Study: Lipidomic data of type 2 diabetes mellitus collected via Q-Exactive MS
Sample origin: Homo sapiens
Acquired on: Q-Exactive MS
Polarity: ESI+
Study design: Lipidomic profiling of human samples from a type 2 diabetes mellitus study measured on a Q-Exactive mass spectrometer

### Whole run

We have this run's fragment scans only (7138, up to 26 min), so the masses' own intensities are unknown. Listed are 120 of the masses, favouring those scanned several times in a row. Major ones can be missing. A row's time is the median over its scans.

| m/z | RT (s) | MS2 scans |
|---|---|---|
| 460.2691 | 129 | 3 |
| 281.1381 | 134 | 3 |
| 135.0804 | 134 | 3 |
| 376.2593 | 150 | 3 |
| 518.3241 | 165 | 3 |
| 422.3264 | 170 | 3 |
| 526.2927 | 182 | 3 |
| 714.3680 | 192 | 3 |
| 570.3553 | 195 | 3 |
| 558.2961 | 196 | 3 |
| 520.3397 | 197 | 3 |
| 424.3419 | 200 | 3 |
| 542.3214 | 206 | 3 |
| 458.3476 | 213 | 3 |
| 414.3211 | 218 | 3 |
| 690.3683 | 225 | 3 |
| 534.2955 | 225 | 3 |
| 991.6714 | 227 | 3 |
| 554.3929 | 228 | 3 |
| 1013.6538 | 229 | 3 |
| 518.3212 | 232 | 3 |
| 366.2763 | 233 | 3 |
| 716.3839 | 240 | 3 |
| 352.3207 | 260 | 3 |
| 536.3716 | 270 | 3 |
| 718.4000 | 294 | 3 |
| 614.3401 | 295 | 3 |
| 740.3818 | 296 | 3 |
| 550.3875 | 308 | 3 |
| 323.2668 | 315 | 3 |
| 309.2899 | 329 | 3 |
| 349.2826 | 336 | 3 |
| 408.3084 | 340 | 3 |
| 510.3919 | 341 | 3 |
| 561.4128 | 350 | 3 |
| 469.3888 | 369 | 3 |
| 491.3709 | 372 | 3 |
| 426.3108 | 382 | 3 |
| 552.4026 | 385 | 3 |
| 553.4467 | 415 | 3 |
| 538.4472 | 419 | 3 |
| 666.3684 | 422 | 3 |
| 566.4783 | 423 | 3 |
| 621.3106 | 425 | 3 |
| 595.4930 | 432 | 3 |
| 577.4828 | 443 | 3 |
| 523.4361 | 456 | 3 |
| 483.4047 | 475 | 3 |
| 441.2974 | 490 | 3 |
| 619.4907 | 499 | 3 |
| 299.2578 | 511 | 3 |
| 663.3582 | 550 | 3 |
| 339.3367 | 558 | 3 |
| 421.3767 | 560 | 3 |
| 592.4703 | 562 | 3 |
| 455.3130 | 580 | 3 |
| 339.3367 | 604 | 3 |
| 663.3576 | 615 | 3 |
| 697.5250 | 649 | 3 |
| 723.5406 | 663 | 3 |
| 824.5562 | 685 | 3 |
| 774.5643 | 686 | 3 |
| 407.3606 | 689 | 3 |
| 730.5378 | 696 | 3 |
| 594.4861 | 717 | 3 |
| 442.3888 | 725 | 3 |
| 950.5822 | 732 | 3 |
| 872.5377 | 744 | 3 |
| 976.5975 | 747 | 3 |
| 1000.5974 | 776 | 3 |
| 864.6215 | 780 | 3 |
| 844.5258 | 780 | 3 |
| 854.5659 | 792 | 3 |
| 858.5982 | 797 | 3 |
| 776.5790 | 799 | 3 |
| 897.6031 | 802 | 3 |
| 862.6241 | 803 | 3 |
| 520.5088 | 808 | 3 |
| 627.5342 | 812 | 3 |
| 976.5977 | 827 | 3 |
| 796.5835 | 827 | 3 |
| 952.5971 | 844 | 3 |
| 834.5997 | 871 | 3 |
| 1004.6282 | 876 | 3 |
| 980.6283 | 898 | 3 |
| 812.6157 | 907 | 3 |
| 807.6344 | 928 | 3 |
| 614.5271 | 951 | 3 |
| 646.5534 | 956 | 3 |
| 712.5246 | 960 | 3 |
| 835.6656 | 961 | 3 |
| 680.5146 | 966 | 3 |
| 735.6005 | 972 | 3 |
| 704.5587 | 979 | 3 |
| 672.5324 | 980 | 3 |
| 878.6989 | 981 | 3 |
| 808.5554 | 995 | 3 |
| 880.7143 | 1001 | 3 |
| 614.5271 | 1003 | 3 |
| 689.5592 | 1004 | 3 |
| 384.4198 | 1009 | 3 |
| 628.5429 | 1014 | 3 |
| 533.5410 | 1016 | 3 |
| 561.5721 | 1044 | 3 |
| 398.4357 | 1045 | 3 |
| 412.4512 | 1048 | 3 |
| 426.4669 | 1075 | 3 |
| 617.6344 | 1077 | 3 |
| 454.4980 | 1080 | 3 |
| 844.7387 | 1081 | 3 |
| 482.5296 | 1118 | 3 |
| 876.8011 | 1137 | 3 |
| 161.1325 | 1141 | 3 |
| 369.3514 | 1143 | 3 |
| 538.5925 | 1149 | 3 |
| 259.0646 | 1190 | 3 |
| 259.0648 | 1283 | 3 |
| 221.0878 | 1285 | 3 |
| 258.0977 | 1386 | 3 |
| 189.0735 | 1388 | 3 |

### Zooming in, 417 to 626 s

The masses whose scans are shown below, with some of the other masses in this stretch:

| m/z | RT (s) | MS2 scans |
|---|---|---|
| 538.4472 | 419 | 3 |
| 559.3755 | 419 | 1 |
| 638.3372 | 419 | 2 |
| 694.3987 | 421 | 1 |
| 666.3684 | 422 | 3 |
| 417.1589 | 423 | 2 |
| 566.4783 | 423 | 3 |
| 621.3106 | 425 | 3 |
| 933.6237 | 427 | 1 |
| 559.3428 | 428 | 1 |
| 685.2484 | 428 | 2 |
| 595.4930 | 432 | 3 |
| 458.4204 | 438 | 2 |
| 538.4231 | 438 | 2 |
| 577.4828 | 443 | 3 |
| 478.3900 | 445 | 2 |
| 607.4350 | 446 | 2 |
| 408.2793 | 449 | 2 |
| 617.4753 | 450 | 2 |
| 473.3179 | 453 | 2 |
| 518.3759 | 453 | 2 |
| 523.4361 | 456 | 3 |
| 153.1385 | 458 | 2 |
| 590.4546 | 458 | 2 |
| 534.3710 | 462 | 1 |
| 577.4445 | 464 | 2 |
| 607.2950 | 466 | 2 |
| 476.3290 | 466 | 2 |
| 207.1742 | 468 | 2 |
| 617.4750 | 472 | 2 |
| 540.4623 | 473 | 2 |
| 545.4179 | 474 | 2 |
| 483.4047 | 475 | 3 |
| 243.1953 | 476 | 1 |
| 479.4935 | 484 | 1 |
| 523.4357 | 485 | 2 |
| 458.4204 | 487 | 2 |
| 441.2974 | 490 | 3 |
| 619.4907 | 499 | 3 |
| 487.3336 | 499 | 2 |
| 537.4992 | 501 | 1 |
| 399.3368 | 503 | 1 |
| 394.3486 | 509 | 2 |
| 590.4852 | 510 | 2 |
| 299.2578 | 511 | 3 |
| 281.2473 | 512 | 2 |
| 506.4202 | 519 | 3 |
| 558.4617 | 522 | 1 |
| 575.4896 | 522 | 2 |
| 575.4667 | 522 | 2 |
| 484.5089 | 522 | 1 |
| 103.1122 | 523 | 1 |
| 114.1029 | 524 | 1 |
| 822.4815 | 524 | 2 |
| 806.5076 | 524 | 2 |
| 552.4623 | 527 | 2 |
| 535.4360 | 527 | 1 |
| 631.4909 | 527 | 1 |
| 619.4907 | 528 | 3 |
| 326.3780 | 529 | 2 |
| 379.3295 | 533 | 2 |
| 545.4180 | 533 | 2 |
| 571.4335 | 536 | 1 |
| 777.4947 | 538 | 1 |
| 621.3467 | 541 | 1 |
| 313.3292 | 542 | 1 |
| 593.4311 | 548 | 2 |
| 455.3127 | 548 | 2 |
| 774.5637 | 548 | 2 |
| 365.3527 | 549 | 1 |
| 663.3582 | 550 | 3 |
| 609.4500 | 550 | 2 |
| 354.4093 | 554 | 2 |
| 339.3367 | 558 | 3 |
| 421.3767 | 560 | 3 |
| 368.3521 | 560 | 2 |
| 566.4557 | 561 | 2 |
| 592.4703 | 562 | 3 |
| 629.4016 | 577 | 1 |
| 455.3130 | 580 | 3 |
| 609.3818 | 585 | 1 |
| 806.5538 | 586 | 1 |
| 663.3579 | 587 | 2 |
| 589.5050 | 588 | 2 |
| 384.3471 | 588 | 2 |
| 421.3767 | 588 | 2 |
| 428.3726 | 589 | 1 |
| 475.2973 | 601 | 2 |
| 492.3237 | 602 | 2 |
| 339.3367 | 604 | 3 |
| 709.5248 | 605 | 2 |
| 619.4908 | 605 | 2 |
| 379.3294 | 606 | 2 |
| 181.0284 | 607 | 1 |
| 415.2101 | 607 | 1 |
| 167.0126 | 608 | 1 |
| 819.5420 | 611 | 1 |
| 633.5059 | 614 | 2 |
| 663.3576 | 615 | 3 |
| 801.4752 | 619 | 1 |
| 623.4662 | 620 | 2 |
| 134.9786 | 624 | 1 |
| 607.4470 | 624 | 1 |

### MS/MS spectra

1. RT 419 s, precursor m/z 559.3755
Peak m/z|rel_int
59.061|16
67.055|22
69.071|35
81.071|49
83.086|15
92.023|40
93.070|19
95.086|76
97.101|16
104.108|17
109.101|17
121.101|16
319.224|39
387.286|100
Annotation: Fragments with one fitting formula: 121.101 C9H13+, 109.101 C8H13+, 104.108 C5H14NO+, 97.101 C7H13+, 95.086 C7H11+, 93.070 C7H9+, 83.086 C6H11+, 81.071 C6H9+, 69.071 C5H9+, 67.055 C5H7+.

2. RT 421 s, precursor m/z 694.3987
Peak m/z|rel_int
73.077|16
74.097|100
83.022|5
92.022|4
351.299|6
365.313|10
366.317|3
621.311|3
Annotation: Fragments with one fitting formula: 74.097 C4H12N+, 73.077 C3H9N2+.

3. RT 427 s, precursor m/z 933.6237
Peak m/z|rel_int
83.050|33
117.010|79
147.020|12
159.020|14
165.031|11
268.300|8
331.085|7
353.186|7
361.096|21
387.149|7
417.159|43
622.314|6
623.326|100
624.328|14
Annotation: Fragments with one fitting formula: 83.050 C5H7O+.

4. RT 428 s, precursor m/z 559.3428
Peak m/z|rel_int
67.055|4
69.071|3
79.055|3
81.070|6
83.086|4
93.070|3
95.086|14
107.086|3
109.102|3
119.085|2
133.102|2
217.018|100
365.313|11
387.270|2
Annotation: Fragments with one fitting formula: 95.086 C7H11+, 81.070 C6H9+.

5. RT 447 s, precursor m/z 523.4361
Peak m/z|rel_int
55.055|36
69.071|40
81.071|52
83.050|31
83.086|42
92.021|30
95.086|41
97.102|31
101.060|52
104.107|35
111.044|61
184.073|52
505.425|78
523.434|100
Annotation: Fragments with one fitting formula: 111.044 C6H7O2+, 104.107 C5H14NO+, 101.060 C5H9O2+, 97.102 C7H13+, 95.086 C7H11+, 83.086 C6H11+, 83.050 C5H7O+, 81.071 C6H9+, 69.071 C5H9+.

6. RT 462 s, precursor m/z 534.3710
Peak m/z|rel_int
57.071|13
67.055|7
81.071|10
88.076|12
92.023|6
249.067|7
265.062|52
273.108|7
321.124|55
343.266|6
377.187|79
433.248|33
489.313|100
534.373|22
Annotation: Fragments with one fitting formula: 88.076 C4H10NO+, 81.071 C6H9+.

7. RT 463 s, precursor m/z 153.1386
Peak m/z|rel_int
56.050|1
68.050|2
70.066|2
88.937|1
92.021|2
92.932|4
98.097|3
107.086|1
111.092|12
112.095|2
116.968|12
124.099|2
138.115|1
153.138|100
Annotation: Composition C9H17N2+; not identified further.
Assigned peaks:
153.138 C9H17N2+ precursor
111.092 C6H11N2+ (loss of C3H6)
107.086 C8H11+ (loss of CH6N2)
98.097 C6H12N+ (loss of C3H5N)
70.066 C4H8N+ (loss of C5H9N)
68.050 C4H6N+ (loss of C5H11N)
56.050 C3H6N+ (loss of C6H11N)

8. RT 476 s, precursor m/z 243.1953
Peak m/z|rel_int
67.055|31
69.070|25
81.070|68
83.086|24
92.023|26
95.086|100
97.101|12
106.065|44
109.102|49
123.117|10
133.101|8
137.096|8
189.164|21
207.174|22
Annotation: Composition C14H27O3+; not identified further.
Assigned peaks:
207.174 C14H23O+ (loss of 2 H2O)
189.164 C14H21+ (loss of 3 H2O)
133.101 C10H13+
123.117 C9H15+
109.102 C8H13+
97.101 C7H13+
95.086 C7H11+
83.086 C6H11+
81.070 C6H9+
69.070 C5H9+
67.055 C5H7+

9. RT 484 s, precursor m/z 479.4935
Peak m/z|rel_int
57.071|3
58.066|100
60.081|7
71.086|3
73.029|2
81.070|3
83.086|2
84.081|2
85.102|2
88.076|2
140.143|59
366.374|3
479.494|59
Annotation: Fragments with one fitting formula: 140.143 C9H18N+, 60.081 C3H10N+.

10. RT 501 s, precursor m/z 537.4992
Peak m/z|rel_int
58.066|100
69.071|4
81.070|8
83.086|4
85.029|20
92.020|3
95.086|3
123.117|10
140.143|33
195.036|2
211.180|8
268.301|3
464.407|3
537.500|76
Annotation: Fragments with one fitting formula: 140.143 C9H18N+, 123.117 C9H15+, 85.029 C4H5O2+, 81.070 C6H9+.

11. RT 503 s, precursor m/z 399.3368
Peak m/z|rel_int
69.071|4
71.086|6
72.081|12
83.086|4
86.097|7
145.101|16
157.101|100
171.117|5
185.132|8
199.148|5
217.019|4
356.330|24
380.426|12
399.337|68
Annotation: Ranked ion formulas (unconfirmed): C26H43N2O+ 0.79. The first would be C26H42N2O as [M+H]+. Under C26H43N2O+: fragments: 199.148 C15H19+, 185.132 C14H17+, 171.117 C13H15+, 157.101 C12H13+, 145.101 C11H13+, 86.097 C5H12N+, 72.081 C4H10N+, 71.086 C5H11+.

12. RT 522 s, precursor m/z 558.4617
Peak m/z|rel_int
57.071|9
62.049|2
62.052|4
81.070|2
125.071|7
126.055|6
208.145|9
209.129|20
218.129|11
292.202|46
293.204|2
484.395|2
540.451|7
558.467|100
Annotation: Tentative composition C34H60N3O3+.
Assigned peaks:
558.467 C34H60N3O3+ precursor
218.129 C12H16N3O+
209.129 C11H17N2O2+
208.145 C11H18N3O+
126.055 C6H8NO2+
125.071 C6H9N2O+
81.070 C6H9+
57.071 C4H9+

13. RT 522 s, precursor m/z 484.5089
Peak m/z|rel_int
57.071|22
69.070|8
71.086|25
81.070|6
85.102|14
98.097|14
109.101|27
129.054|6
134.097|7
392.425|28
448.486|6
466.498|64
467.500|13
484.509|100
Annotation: Likely formula C31H65NO2 ([M+H]+, ion C31H66NO2+).

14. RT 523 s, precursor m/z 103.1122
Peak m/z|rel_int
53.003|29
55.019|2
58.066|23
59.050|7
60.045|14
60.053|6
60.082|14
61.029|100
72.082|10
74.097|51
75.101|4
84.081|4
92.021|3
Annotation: Fragments with one fitting formula: 74.097 C4H12N+, 72.082 C4H10N+, 59.050 C3H7O+.

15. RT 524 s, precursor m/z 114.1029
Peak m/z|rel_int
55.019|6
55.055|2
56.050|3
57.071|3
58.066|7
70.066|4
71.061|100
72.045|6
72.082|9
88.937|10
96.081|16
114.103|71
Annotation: Likely formula C5H11N3 ([M+H]+, ion C5H12N3+).
Assigned peaks:
114.103 C5H12N3+ precursor
72.082 C4H10N+ (loss of CH2N2)
71.061 C3H7N2+ (loss of C2H5N)
58.066 C3H8N+ (loss of C2H4N2)

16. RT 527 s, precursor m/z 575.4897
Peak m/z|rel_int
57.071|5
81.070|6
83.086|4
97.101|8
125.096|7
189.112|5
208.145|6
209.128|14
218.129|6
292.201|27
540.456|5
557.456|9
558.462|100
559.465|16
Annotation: Likely formula C34H59N3O3 ([M+NH4]+, ion C34H63N4O3+).

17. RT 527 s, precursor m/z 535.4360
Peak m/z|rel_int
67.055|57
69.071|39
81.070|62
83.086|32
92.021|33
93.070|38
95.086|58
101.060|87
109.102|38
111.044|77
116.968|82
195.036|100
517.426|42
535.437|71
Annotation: Fragments with one fitting formula: 111.044 C6H7O2+, 109.102 C8H13+, 101.060 C5H9O2+, 95.086 C7H11+, 93.070 C7H9+, 83.086 C6H11+, 81.070 C6H9+, 69.071 C5H9+, 67.055 C5H7+.

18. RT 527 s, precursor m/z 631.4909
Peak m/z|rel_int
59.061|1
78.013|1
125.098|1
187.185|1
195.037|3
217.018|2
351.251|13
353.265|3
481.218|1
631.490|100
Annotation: Tentative composition C37H68NaO6+. This ion alone may not settle the call.
Assigned peaks:
631.490 C37H68NaO6+ precursor
351.251 C19H36NaO4+

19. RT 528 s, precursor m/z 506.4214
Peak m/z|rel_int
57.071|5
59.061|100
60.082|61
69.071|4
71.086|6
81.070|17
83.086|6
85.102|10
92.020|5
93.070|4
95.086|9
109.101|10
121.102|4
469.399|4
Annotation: Fragments with one fitting formula: 109.101 C8H13+, 95.086 C7H11+, 85.102 C6H13+, 83.086 C6H11+, 81.070 C6H9+, 71.086 C5H11+.

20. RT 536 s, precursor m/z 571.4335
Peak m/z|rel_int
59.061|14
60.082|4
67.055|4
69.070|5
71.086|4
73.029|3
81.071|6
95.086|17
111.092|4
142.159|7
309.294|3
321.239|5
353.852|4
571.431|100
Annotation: Fragments with one fitting formula: 142.159 C9H20N+, 111.092 C6H11N2+, 95.086 C7H11+, 81.071 C6H9+, 73.029 C3H5O2+, 71.086 C5H11+, 69.070 C5H9+, 67.055 C5H7+.

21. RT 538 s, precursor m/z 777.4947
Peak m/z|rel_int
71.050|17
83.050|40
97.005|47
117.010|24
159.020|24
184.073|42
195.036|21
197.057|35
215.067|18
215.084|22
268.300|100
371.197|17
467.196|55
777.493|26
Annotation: Fragments with one fitting formula: 83.050 C5H7O+, 71.050 C4H7O+.

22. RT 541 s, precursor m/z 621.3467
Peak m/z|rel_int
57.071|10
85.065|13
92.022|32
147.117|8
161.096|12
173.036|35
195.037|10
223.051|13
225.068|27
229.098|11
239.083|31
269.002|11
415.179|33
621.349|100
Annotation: Fragments with one fitting formula: 147.117 C11H15+, 85.065 C5H9O+, 57.071 C4H9+.

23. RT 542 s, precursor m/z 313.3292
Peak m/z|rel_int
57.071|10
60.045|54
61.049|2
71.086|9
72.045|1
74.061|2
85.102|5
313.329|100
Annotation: Fragments with one fitting formula: 85.102 C6H13+, 71.086 C5H11+.

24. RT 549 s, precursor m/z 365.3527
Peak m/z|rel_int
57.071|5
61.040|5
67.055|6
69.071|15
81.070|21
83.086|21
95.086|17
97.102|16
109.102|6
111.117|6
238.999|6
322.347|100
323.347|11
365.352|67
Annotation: Likely formula C23H44N2O ([M+H]+, ion C23H45N2O+).
Assigned peaks:
365.352 C23H45N2O+ precursor
322.347 C22H44N+ (loss of HNCO)
111.117 C8H15+
109.102 C8H13+
97.102 C7H13+
95.086 C7H11+
83.086 C6H11+
81.070 C6H9+
69.071 C5H9+
67.055 C5H7+
57.071 C4H9+

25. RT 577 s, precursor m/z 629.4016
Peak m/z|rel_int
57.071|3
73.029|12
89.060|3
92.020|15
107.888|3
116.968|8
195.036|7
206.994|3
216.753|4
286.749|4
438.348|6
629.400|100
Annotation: Fragments with one fitting formula: 89.060 C4H9O2+, 73.029 C3H5O2+, 57.071 C4H9+.

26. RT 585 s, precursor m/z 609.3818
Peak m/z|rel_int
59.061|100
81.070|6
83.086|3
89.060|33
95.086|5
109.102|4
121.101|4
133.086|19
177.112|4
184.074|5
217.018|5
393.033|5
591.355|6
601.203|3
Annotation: Tentative composition C36H54N2O4P+. This ion alone may not settle the call.
Assigned peaks:
184.074 C5H15NO4P+
109.102 C8H13+
95.086 C7H11+
81.070 C6H9+
59.061 C2H7N2+

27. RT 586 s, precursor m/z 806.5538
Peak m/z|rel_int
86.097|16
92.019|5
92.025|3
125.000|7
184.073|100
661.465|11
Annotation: Likely formula C42H80NO11P ([M+H]+, ion C42H81NO11P+). Class: Glycerophospholipids.
Assigned peaks:
184.073 C5H15NO4P+
125.000 C2H6O4P+
86.097 C5H12N+

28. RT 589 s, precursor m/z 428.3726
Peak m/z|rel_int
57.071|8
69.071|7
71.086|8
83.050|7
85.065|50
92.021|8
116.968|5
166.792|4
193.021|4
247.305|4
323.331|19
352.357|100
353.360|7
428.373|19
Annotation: Tentative composition C25H50NO4+.

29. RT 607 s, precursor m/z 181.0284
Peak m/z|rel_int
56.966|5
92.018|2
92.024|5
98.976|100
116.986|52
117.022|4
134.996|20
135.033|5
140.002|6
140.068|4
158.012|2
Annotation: Reads as inorganic or metal-containing ion.

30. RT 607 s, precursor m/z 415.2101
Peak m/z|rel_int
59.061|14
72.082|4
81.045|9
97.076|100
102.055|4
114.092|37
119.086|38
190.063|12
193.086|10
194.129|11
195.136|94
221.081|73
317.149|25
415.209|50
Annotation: Fragments with one fitting formula: 119.086 C9H11+, 114.092 C6H12NO+, 97.076 C5H9N2+, 81.045 C4H5N2+.

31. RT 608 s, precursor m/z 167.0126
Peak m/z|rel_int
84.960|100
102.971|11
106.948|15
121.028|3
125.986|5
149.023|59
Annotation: Reads as inorganic or metal-containing ion.

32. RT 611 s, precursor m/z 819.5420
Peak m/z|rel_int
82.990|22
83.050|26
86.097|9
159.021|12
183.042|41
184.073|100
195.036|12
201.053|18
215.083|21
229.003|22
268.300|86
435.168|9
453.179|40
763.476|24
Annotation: Fragments with one fitting formula: 86.097 C5H12N+, 83.050 C5H7O+.

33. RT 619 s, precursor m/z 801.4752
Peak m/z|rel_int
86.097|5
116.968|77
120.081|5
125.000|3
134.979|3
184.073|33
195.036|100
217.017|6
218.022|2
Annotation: Fragments with one fitting formula: 120.081 C8H10N+, 86.097 C5H12N+.

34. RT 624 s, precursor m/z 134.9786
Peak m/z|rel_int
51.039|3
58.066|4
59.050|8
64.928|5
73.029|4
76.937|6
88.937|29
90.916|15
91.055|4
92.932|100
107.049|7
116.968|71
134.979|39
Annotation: Reads as inorganic or metal-containing ion.

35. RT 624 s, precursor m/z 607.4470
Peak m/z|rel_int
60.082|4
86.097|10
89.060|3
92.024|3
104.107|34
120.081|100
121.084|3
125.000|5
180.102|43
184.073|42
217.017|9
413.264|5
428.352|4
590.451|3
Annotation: Fragments with one fitting formula: 120.081 C8H10N+, 104.107 C5H14NO+, 86.097 C5H12N+.

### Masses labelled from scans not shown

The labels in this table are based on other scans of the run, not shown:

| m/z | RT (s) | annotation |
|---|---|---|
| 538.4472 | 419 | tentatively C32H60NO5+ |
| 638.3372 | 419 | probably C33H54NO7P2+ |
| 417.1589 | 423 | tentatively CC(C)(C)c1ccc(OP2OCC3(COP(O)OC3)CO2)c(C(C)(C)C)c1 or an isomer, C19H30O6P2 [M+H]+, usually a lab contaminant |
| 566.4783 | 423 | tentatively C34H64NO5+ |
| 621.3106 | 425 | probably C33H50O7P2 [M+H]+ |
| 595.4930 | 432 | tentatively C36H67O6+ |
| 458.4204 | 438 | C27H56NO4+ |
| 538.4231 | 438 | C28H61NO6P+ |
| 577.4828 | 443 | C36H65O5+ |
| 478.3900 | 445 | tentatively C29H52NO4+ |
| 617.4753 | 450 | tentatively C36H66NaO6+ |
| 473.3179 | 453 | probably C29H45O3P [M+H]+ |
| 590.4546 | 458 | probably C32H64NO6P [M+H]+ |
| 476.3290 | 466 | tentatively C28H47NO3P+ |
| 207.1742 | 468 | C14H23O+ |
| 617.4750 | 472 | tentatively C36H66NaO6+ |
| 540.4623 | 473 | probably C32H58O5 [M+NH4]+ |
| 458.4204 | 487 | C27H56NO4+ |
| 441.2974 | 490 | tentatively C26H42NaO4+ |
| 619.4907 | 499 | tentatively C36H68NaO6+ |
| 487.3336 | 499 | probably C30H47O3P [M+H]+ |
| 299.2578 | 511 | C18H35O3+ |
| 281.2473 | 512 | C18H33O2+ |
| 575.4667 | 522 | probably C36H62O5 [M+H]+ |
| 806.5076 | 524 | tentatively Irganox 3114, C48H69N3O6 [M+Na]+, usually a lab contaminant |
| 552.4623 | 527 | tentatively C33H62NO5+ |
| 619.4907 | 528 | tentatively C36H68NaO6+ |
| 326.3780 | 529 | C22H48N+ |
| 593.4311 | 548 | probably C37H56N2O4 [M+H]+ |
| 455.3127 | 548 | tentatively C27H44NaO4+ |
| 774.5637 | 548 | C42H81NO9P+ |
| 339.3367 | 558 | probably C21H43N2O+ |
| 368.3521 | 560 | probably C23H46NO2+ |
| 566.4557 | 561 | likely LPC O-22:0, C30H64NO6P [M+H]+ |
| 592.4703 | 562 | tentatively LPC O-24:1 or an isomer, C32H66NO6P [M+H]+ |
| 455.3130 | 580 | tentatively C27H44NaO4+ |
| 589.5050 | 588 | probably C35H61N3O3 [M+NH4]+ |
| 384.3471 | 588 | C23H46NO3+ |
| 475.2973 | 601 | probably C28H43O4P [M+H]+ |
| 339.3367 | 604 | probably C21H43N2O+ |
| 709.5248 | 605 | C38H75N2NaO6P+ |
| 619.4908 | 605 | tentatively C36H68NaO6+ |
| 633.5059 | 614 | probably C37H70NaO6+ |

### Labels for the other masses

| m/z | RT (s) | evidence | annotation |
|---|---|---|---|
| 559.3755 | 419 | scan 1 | unknown |
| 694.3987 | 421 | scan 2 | unknown |
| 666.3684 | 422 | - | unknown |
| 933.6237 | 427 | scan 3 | unknown |
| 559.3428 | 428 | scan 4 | unknown |
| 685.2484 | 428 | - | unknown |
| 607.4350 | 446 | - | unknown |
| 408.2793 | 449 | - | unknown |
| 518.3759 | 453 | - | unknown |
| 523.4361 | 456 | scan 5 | unknown |
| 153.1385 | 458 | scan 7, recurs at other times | C9H17N2+ (perhaps background, or a peak's tail) |
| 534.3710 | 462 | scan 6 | unknown |
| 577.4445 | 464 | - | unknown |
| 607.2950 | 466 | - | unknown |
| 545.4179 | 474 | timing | probably [M+Na]+ of the molecule that gives 540.4623 (C32H58O5) |
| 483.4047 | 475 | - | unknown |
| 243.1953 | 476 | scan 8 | C14H27O3+ |
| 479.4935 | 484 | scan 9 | unknown |
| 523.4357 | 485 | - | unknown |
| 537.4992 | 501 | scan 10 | unknown |
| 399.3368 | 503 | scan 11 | unknown |
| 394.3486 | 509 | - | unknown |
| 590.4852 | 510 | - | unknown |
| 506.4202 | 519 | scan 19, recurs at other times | unknown (perhaps background, or a peak's tail) |
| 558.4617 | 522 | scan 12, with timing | probably [M+H]+ of the molecule that gives 575.4896 (C34H59N3O3) |
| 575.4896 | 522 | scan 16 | probably C34H59N3O3 [M+NH4]+ |
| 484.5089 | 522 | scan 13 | probably C31H65NO2 [M+H]+ |
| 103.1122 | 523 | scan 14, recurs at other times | unknown (perhaps background, or a peak's tail) |
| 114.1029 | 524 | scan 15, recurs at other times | probably C5H11N3 [M+H]+ (perhaps background, or a peak's tail) |
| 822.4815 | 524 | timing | probably [M+K]+ of the molecule that gives 806.5076 (tentatively Irganox 3114), usually a lab contaminant |
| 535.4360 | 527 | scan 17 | unknown |
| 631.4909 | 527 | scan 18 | tentatively C37H68NaO6+ |
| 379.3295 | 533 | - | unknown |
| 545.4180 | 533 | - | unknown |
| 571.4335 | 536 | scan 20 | unknown |
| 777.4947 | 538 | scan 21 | unknown |
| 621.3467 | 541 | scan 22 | unknown |
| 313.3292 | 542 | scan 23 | unknown |
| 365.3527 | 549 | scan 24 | probably C23H44N2O [M+H]+ |
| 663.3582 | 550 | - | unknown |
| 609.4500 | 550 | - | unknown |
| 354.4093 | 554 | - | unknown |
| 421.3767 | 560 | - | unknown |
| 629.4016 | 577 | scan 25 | unknown |
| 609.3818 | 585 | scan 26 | tentatively C36H54N2O4P+ |
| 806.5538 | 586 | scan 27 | probably C42H80NO11P [M+H]+ |
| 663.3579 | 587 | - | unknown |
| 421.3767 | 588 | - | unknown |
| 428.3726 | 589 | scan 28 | tentatively C25H50NO4+ |
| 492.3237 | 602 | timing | probably [M+NH4]+ of the molecule that gives 475.2973 (C28H43O4P) |
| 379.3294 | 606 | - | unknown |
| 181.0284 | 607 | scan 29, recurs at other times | probably an inorganic or metal-containing ion (perhaps background, or a peak's tail) |
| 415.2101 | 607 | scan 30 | unknown |
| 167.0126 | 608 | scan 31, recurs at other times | probably an inorganic or metal-containing ion (perhaps background, or a peak's tail) |
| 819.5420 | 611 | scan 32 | unknown |
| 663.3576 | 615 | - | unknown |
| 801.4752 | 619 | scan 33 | unknown |
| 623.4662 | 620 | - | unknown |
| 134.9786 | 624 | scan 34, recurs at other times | probably an inorganic or metal-containing ion (perhaps background, or a peak's tail) |
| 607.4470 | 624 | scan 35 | unknown |

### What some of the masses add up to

- At 473 s, 2 masses probably come from one molecule, C32H58O5: 540.4623 [M+NH4]+ and 545.4179 [M+Na]+.
- At 522 s, 2 masses probably come from one molecule, C34H59N3O3: 575.4896 [M+NH4]+ and 558.4617 [M+H]+.
- At 524 s, 2 masses probably come from one molecule, tentatively Irganox 3114 (C48H69N3O6), usually a lab contaminant: 806.5076 [M+Na]+ and 822.4815 [M+K]+.
- At 601 s, 2 masses probably come from one molecule, C28H43O4P: 475.2973 [M+H]+ and 492.3237 [M+NH4]+.